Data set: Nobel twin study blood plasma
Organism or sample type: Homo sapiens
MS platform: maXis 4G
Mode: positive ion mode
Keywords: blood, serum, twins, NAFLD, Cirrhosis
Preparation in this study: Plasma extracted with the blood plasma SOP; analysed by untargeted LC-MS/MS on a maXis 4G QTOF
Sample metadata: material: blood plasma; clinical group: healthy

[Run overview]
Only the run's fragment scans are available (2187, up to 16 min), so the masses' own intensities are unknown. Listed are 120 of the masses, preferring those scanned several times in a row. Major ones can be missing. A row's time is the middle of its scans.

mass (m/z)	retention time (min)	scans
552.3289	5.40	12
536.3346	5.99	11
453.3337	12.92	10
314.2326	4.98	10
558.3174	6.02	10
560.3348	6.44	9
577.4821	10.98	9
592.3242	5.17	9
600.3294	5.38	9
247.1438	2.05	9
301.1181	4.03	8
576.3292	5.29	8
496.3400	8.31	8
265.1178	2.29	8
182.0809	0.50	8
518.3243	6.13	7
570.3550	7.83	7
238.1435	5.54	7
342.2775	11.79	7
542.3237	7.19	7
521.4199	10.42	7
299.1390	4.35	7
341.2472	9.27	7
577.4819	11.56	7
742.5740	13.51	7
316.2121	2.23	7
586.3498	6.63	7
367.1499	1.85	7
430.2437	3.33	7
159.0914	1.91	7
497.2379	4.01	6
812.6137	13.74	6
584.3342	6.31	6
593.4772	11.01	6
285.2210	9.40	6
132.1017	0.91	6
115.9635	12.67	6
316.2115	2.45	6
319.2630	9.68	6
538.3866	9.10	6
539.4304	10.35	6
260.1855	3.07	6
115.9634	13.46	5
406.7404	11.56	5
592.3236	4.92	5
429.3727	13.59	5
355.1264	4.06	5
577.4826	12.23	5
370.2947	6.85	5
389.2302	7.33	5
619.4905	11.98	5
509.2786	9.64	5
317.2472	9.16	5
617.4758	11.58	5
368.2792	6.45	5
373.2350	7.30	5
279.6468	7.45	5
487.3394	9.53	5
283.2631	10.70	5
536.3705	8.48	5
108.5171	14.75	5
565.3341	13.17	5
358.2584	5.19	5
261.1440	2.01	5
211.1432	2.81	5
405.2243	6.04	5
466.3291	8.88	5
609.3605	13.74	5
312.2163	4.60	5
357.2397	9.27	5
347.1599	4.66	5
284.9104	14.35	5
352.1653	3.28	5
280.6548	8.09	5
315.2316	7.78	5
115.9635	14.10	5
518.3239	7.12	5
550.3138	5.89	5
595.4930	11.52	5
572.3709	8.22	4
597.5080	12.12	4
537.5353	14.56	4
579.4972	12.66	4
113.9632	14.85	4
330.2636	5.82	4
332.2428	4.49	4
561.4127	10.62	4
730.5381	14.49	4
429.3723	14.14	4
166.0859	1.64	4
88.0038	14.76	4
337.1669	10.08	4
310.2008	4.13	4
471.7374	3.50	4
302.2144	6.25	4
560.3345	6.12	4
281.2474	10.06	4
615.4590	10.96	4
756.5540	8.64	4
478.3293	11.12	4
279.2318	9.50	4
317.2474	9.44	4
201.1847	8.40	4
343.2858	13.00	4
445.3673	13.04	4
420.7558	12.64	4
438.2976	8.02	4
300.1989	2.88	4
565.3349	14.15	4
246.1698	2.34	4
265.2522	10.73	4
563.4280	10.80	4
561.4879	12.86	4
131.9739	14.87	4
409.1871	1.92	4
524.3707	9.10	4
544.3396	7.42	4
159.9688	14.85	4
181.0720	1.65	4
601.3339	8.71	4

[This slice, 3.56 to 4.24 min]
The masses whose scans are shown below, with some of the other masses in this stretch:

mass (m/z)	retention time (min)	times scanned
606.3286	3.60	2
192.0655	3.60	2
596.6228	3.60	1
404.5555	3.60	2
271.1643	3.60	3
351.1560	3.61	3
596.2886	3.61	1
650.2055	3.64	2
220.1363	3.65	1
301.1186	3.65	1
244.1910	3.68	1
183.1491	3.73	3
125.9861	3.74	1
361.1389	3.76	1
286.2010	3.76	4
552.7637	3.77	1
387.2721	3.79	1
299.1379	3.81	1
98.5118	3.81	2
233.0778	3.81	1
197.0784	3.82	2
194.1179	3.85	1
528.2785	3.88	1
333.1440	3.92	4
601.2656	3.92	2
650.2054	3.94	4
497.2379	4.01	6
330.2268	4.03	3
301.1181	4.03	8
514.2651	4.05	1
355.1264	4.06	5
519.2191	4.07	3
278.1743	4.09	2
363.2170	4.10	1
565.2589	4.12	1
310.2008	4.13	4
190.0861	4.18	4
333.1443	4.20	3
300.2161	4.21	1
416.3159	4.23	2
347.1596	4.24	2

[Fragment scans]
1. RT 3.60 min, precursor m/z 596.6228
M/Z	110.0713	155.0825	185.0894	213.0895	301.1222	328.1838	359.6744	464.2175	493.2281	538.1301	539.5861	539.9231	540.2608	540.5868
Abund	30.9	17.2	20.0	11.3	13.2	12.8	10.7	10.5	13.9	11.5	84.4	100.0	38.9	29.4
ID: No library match. No confident formula. Low-mass fragments fit 110.0713 C5H8N3+.

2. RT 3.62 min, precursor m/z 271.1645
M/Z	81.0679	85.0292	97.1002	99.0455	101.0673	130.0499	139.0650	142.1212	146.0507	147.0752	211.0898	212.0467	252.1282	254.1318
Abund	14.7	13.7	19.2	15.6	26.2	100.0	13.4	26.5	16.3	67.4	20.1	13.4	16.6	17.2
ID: Best ion formula, uncertain: C13H23N2O4+.

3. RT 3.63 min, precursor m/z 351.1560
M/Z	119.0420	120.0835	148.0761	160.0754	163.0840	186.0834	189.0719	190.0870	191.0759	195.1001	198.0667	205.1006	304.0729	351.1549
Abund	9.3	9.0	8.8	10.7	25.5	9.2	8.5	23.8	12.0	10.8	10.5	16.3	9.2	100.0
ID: Best ion formula, uncertain: C17H23N2O6+. A better scan would help confirm this.

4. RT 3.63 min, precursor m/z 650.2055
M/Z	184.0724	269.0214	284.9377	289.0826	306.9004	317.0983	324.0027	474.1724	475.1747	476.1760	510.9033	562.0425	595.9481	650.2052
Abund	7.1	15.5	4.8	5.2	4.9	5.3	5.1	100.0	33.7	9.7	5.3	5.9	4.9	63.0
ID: Ion C34H36NO10S+, likely [M+H]+ of C34H35NO10S; structure open.
Assigned peaks:
  317.0983 = C21H17OS+
  474.1724 = C28H28NO4S+
  650.2052 = precursor
Candidates for C34H35NO10S [M+H]+, with the chance of each:
  O=C(c1ccc(OCCN2CCCCC2)cc1)c1c(-c2ccc(O)cc2)sc2cc(OC3OC(C(=O)O)C(O)C(O)C3O)ccc12 (0.39)
  O=C(c1ccc(OCCN2CCCCC2)cc1)c1c(-c2ccc(OC3OC(C(=O)O)C(O)C(O)C3O)cc2)sc2cc(O)ccc12 (0.11)
  O=C(c1ccc(OCCN2CCCCC2)cc1)c1c(-c2ccc(O)cc2)sc2ccc(OC3OC(C(=O)O)C(O)C(O)C3O)cc12 (0.04)
  other (0.46)

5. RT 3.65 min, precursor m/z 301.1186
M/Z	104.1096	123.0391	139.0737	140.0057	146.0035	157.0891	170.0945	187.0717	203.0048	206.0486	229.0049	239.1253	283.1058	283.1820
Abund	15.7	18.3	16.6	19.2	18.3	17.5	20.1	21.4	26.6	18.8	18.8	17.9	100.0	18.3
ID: Best ion formula, uncertain: C16H17N2O4+. A better scan would help confirm this. Much of the strong signal is not assigned to this ion.

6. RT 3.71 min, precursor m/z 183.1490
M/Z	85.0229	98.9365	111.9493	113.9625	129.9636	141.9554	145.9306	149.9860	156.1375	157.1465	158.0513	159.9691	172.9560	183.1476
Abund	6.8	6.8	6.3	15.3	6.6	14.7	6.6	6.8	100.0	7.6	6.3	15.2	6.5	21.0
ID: Best ion formula, uncertain: C10H19N2O+.
Assigned peaks:
  156.1375 = C9H18NO+ loss of HCN
  183.1476 = precursor

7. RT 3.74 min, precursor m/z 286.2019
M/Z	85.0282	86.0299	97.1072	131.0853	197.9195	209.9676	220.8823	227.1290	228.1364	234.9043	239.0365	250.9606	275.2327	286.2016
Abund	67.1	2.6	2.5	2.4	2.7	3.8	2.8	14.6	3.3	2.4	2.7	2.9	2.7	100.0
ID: The ion is C15H28NO4+. A better scan would help confirm this.
Assigned peaks:
  85.0282 = C4H5O2+
  286.2016 = precursor

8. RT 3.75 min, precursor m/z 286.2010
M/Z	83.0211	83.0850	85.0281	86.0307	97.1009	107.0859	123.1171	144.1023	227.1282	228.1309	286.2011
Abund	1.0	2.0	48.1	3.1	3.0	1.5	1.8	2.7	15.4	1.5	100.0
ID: Level 3: CAR 8:1 | C15H27NO4 | [M+H]+. The chain is known only by its carbons and double bonds.
Assigned peaks:
  83.0850 = C6H11+
  85.0281 = C4H5O2+
  97.1009 = C7H13+
  144.1023 = C7H14NO2+
  286.2011 = precursor

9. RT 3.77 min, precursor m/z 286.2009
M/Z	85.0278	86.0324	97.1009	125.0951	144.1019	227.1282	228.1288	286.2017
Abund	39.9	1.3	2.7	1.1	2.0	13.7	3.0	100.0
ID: The ion is C15H28NO4+. Class: Fatty Acyls.
Assigned peaks:
  85.0278 = C4H5O2+
  97.1009 = C7H13+
  144.1019 = C7H14NO2+
  286.2017 = precursor

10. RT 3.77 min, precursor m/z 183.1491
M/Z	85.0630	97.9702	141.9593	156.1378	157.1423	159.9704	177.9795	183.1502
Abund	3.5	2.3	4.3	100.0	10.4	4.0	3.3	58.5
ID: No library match. Tentative formulas, best first: C10H19N2O+ 0.08. Losses from the precursor: HCN to 156.1378. Low-mass fragments fit 156.1378 C9H18NO+.

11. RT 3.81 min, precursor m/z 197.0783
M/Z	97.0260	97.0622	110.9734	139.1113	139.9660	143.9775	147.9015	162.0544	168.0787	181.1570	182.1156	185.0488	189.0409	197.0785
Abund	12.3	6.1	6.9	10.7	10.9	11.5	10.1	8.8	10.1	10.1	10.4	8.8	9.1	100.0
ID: The ion is C8H14NaO4+. This ion alone may not settle the call.

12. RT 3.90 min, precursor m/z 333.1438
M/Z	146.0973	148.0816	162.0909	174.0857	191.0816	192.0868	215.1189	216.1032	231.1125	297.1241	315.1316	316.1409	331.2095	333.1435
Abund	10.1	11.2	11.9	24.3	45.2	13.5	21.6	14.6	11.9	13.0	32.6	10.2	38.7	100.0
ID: Best ion formula, uncertain: C17H21N2O5+. A better scan would help confirm this.

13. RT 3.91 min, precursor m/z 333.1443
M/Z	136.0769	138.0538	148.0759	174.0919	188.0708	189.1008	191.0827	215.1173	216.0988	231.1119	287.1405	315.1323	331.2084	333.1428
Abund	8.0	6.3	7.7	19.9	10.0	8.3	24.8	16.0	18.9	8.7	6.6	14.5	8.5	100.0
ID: Best ion formula, uncertain: C17H21N2O5+. A better scan would help confirm this.

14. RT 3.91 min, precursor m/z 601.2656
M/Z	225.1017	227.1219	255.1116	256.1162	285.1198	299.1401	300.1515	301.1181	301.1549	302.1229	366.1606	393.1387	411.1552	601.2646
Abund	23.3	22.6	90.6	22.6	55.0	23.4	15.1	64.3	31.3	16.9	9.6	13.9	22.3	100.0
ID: Ion C33H37N4O7+, likely [M+H]+ of C33H36N4O7; structure open. Class: Tetrapyrroles and derivatives.
Assigned peaks:
  225.1017 = C14H13N2O+
  227.1219 = C7H19N2O6+
  255.1116 = C15H15N2O2+
  285.1198 = C13H19NO6+•
  299.1401 = C20H17N3+•
  366.1606 = C26H22O2+•
  393.1387 = C17H21N4O7+
  411.1552 = C25H21N3O3+•
  601.2646 = precursor

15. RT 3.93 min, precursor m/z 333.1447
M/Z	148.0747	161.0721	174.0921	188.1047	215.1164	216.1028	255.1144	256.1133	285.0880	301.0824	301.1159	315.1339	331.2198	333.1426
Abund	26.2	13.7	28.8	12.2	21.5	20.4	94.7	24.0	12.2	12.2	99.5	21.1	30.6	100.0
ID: Best ion formula, uncertain: C17H21N2O5+. A better scan would help confirm this.

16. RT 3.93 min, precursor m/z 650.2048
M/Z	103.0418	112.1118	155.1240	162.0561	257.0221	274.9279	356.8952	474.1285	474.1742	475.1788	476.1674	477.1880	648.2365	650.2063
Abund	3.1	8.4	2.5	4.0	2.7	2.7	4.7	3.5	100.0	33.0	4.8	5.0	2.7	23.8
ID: Best ion formula, uncertain: C34H36NO10S+.
Assigned peaks:
  112.1118 = C7H14N+
  474.1742 = C24H28NO9+
  477.1880 = C28H29O7+
  650.2063 = precursor
Candidates for C34H35NO10S [M+H]+, with the chance of each:
  O=C(c1ccc(OCCN2CCCCC2)cc1)c1c(-c2ccc(O)cc2)sc2cc(OC3OC(C(=O)O)C(O)C(O)C3O)ccc12 (0.22)
  O=C(c1ccc(OCCN2CCCCC2)cc1)c1c(-c2ccc(OC3OC(C(=O)O)C(O)C(O)C3O)cc2)sc2cc(O)ccc12 (0.16)
  other (0.62)

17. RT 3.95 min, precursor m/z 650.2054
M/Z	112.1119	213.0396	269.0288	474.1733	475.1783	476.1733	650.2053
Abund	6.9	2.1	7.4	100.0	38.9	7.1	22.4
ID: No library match. No confident formula. Losses from the precursor: C6H8O6 to 474.1733. Low-mass fragments fit 112.1119 C7H14N+.

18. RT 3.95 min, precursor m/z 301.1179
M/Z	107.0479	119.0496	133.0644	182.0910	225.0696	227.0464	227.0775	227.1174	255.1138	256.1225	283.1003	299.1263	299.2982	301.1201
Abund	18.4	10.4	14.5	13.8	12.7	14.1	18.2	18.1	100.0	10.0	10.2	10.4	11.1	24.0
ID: Ion C16H17N2O4+, likely [M+H]+ of C16H16N2O4; structure open.

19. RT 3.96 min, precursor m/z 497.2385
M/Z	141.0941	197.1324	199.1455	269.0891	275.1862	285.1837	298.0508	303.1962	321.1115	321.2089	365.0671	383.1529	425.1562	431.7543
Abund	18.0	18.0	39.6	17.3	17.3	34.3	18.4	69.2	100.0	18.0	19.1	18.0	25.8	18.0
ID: Best ion formula, uncertain: C25H37O10+. A better scan would help confirm this. Much of the strong signal is not assigned to this ion.

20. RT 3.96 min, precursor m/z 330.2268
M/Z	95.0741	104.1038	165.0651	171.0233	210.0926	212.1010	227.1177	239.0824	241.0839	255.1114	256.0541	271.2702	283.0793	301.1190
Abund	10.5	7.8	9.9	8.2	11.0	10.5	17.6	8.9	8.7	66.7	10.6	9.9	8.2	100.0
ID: Best ion formula, uncertain: C17H32NO5+. A better scan would help confirm this. Much of the strong signal is not assigned to this ion.

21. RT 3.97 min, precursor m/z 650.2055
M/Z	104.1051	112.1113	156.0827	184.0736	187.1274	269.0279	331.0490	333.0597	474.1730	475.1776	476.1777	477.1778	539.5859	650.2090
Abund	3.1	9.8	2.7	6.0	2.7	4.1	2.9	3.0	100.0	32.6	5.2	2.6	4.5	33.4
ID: Best ion formula, uncertain: C34H36NO10S+.
Assigned peaks:
  112.1113 = C7H14N+
  269.0279 = C11H9O8+
  474.1730 = C24H28NO9+
  650.2090 = precursor
Candidates for C34H35NO10S [M+H]+, with the chance of each:
  O=C(c1ccc(OCCN2CCCCC2)cc1)c1c(-c2ccc(O)cc2)sc2cc(OC3OC(C(=O)O)C(O)C(O)C3O)ccc12 (0.11)
  O=C(c1ccc(OCCN2CCCCC2)cc1)c1c(-c2ccc(OC3OC(C(=O)O)C(O)C(O)C3O)cc2)sc2cc(O)ccc12 (0.06)
  other (0.83)

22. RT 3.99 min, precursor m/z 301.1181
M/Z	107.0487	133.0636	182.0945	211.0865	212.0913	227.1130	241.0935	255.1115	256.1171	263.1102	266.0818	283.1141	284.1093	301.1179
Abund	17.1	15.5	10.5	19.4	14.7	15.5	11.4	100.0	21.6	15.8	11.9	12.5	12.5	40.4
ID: Ion C16H17N2O4+, likely [M+H]+ of C16H16N2O4; structure open.
Assigned peaks:
  107.0487 = C7H7O+
  133.0636 = C9H9O+
  211.0865 = C13H11N2O+ loss of C3H6O3
  212.0913 = C10H14NO4+ loss of C6H3N
  255.1115 = C15H15N2O2+ loss of CH2O2
  301.1179 = precursor

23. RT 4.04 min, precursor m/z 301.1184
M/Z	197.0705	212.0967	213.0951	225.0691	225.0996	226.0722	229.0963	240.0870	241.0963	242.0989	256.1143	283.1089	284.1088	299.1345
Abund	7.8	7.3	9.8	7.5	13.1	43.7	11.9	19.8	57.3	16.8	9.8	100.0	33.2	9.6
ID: Best ion formula, uncertain: C16H17N2O4+.

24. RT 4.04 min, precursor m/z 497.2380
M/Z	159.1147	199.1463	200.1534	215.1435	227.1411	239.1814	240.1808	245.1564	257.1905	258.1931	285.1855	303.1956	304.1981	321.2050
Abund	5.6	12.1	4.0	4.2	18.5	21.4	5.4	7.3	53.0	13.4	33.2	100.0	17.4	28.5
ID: The ion is C25H37O10+. A better scan would help confirm this.

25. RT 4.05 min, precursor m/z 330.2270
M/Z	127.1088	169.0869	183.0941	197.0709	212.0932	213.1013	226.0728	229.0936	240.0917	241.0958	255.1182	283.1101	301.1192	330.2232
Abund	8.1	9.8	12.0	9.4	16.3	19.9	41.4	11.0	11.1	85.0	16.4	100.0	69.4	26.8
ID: Best ion formula, uncertain: C17H32NO5+. This ion alone may not settle the call. Much of the strong signal is not assigned to this ion.

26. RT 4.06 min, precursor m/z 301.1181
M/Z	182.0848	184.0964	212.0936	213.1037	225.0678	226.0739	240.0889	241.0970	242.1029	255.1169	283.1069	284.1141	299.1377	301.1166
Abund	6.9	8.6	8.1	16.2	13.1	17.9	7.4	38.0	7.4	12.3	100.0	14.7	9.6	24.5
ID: Ion C16H17N2O4+, likely [M+H]+ of C16H16N2O4; structure open.
Assigned peaks:
  241.0970 = C14H13N2O2+ loss of C2H4O2
  283.1069 = C16H15N2O3+ loss of H2O
  284.1141 = C16H16N2O3+•
  301.1166 = precursor

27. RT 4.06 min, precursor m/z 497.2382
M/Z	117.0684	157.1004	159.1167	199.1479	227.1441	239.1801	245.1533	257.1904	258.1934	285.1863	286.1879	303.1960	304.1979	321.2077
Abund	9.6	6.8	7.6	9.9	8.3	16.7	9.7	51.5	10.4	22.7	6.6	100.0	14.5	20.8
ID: The ion is C25H37O10+. A better scan would help confirm this.

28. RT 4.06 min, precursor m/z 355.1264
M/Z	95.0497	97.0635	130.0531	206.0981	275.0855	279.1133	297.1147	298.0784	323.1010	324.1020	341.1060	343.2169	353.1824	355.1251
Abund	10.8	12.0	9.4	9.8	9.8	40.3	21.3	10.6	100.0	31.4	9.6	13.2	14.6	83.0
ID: Best ion formula, uncertain: C17H20N2NaO5+. A better scan would help confirm this.

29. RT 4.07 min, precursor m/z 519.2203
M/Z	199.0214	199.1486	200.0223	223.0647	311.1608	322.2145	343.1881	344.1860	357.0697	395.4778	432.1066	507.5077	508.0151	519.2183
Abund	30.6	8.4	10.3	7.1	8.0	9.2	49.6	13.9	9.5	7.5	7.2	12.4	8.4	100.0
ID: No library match. No confident formula. Losses from the precursor: C6H8O6 to 343.1881.

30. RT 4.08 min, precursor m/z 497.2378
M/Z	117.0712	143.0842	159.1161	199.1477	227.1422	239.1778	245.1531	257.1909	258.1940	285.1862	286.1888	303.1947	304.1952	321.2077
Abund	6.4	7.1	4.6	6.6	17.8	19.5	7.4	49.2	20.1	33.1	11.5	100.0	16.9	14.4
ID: Best ion formula, uncertain: C25H37O10+. A better scan would help confirm this.

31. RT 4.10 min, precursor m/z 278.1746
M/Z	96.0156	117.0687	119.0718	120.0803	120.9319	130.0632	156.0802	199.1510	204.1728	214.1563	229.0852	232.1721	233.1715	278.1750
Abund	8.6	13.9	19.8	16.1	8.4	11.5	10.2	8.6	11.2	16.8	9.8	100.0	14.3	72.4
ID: The ion is C16H24NO3+.

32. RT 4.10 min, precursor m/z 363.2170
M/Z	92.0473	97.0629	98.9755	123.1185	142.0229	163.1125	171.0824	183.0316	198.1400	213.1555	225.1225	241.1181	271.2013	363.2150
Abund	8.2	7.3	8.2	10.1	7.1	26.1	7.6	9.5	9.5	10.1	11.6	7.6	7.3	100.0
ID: Best ion formula, uncertain: C21H31O5+. A better scan would help confirm this.

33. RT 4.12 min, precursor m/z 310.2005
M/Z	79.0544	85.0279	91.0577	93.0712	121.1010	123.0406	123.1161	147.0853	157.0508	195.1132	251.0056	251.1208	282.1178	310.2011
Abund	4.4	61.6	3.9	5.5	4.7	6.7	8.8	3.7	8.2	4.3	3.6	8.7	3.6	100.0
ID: Ion C17H28NO4+, likely [M+H]+ of C17H27NO4; structure open. Class: Fatty Acyls.
Assigned peaks:
  79.0544 = C6H7+
  85.0279 = C4H5O2+
  121.1010 = C9H13+
  123.1161 = C9H15+
  157.0508 = C10H7NO+•
  310.2011 = precursor

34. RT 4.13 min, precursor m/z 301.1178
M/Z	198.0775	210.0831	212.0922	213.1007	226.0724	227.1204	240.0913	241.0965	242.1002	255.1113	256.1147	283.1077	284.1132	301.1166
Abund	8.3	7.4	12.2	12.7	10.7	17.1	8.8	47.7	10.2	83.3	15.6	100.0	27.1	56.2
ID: Ion C16H17N2O4+, likely [M+H]+ of C16H16N2O4; structure open.

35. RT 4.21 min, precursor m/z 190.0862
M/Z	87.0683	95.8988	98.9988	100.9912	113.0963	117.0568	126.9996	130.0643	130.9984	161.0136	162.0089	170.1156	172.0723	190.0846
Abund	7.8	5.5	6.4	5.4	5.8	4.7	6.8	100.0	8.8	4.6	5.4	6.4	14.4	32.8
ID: Ion C11H12NO2+, likely [M+H]+ of C11H11NO2; structure open.
Assigned peaks:
  130.0643 = C9H8N+ loss of C2H4O2
  190.0846 = precursor
Candidates for C11H11NO2 [M+H]+, with the chance of each:
  Indole-3-propionic acid, O=C(O)CCc1c[nH]c2ccccc12 (0.36)
  other (0.64)

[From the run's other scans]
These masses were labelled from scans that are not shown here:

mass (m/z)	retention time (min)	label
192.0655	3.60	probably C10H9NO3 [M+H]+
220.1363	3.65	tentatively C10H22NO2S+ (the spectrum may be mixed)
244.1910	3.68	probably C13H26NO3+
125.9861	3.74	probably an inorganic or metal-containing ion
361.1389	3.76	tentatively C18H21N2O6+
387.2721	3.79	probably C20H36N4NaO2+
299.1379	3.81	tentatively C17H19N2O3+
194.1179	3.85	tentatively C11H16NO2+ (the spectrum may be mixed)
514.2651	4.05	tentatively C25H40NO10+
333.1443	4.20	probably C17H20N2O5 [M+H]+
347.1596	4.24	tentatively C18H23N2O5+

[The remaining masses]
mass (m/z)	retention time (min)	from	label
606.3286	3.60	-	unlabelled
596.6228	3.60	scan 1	unlabelled
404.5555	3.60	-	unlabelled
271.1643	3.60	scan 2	tentatively C13H23N2O4+
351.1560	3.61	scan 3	tentatively C17H23N2O6+
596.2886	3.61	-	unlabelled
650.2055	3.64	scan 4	probably C34H35NO10S [M+H]+
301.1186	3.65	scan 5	tentatively C16H17N2O4+ (the spectrum may be mixed)
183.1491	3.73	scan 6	tentatively C10H19N2O+
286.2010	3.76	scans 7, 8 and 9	CAR 8:1, C15H27NO4 [M+H]+
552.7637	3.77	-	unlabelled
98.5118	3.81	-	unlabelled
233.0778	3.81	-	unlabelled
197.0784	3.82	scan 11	probably C8H14NaO4+
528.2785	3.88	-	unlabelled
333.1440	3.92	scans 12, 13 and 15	tentatively C17H21N2O5+
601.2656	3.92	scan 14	probably C33H36N4O7 [M+H]+
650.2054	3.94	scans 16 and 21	tentatively C34H36NO10S+
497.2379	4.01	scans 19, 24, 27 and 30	tentatively C25H37O10+ (the spectrum may be mixed)
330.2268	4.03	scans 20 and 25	tentatively C17H32NO5+ (the spectrum may be mixed)
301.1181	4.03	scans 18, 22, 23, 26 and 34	probably C16H16N2O4 [M+H]+
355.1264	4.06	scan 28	tentatively C17H20N2NaO5+
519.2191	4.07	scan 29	unlabelled
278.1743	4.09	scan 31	probably C16H24NO3+
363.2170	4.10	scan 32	tentatively C21H31O5+
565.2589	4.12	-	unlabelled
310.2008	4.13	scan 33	probably C17H27NO4 [M+H]+
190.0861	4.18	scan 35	probably C11H11NO2 [M+H]+
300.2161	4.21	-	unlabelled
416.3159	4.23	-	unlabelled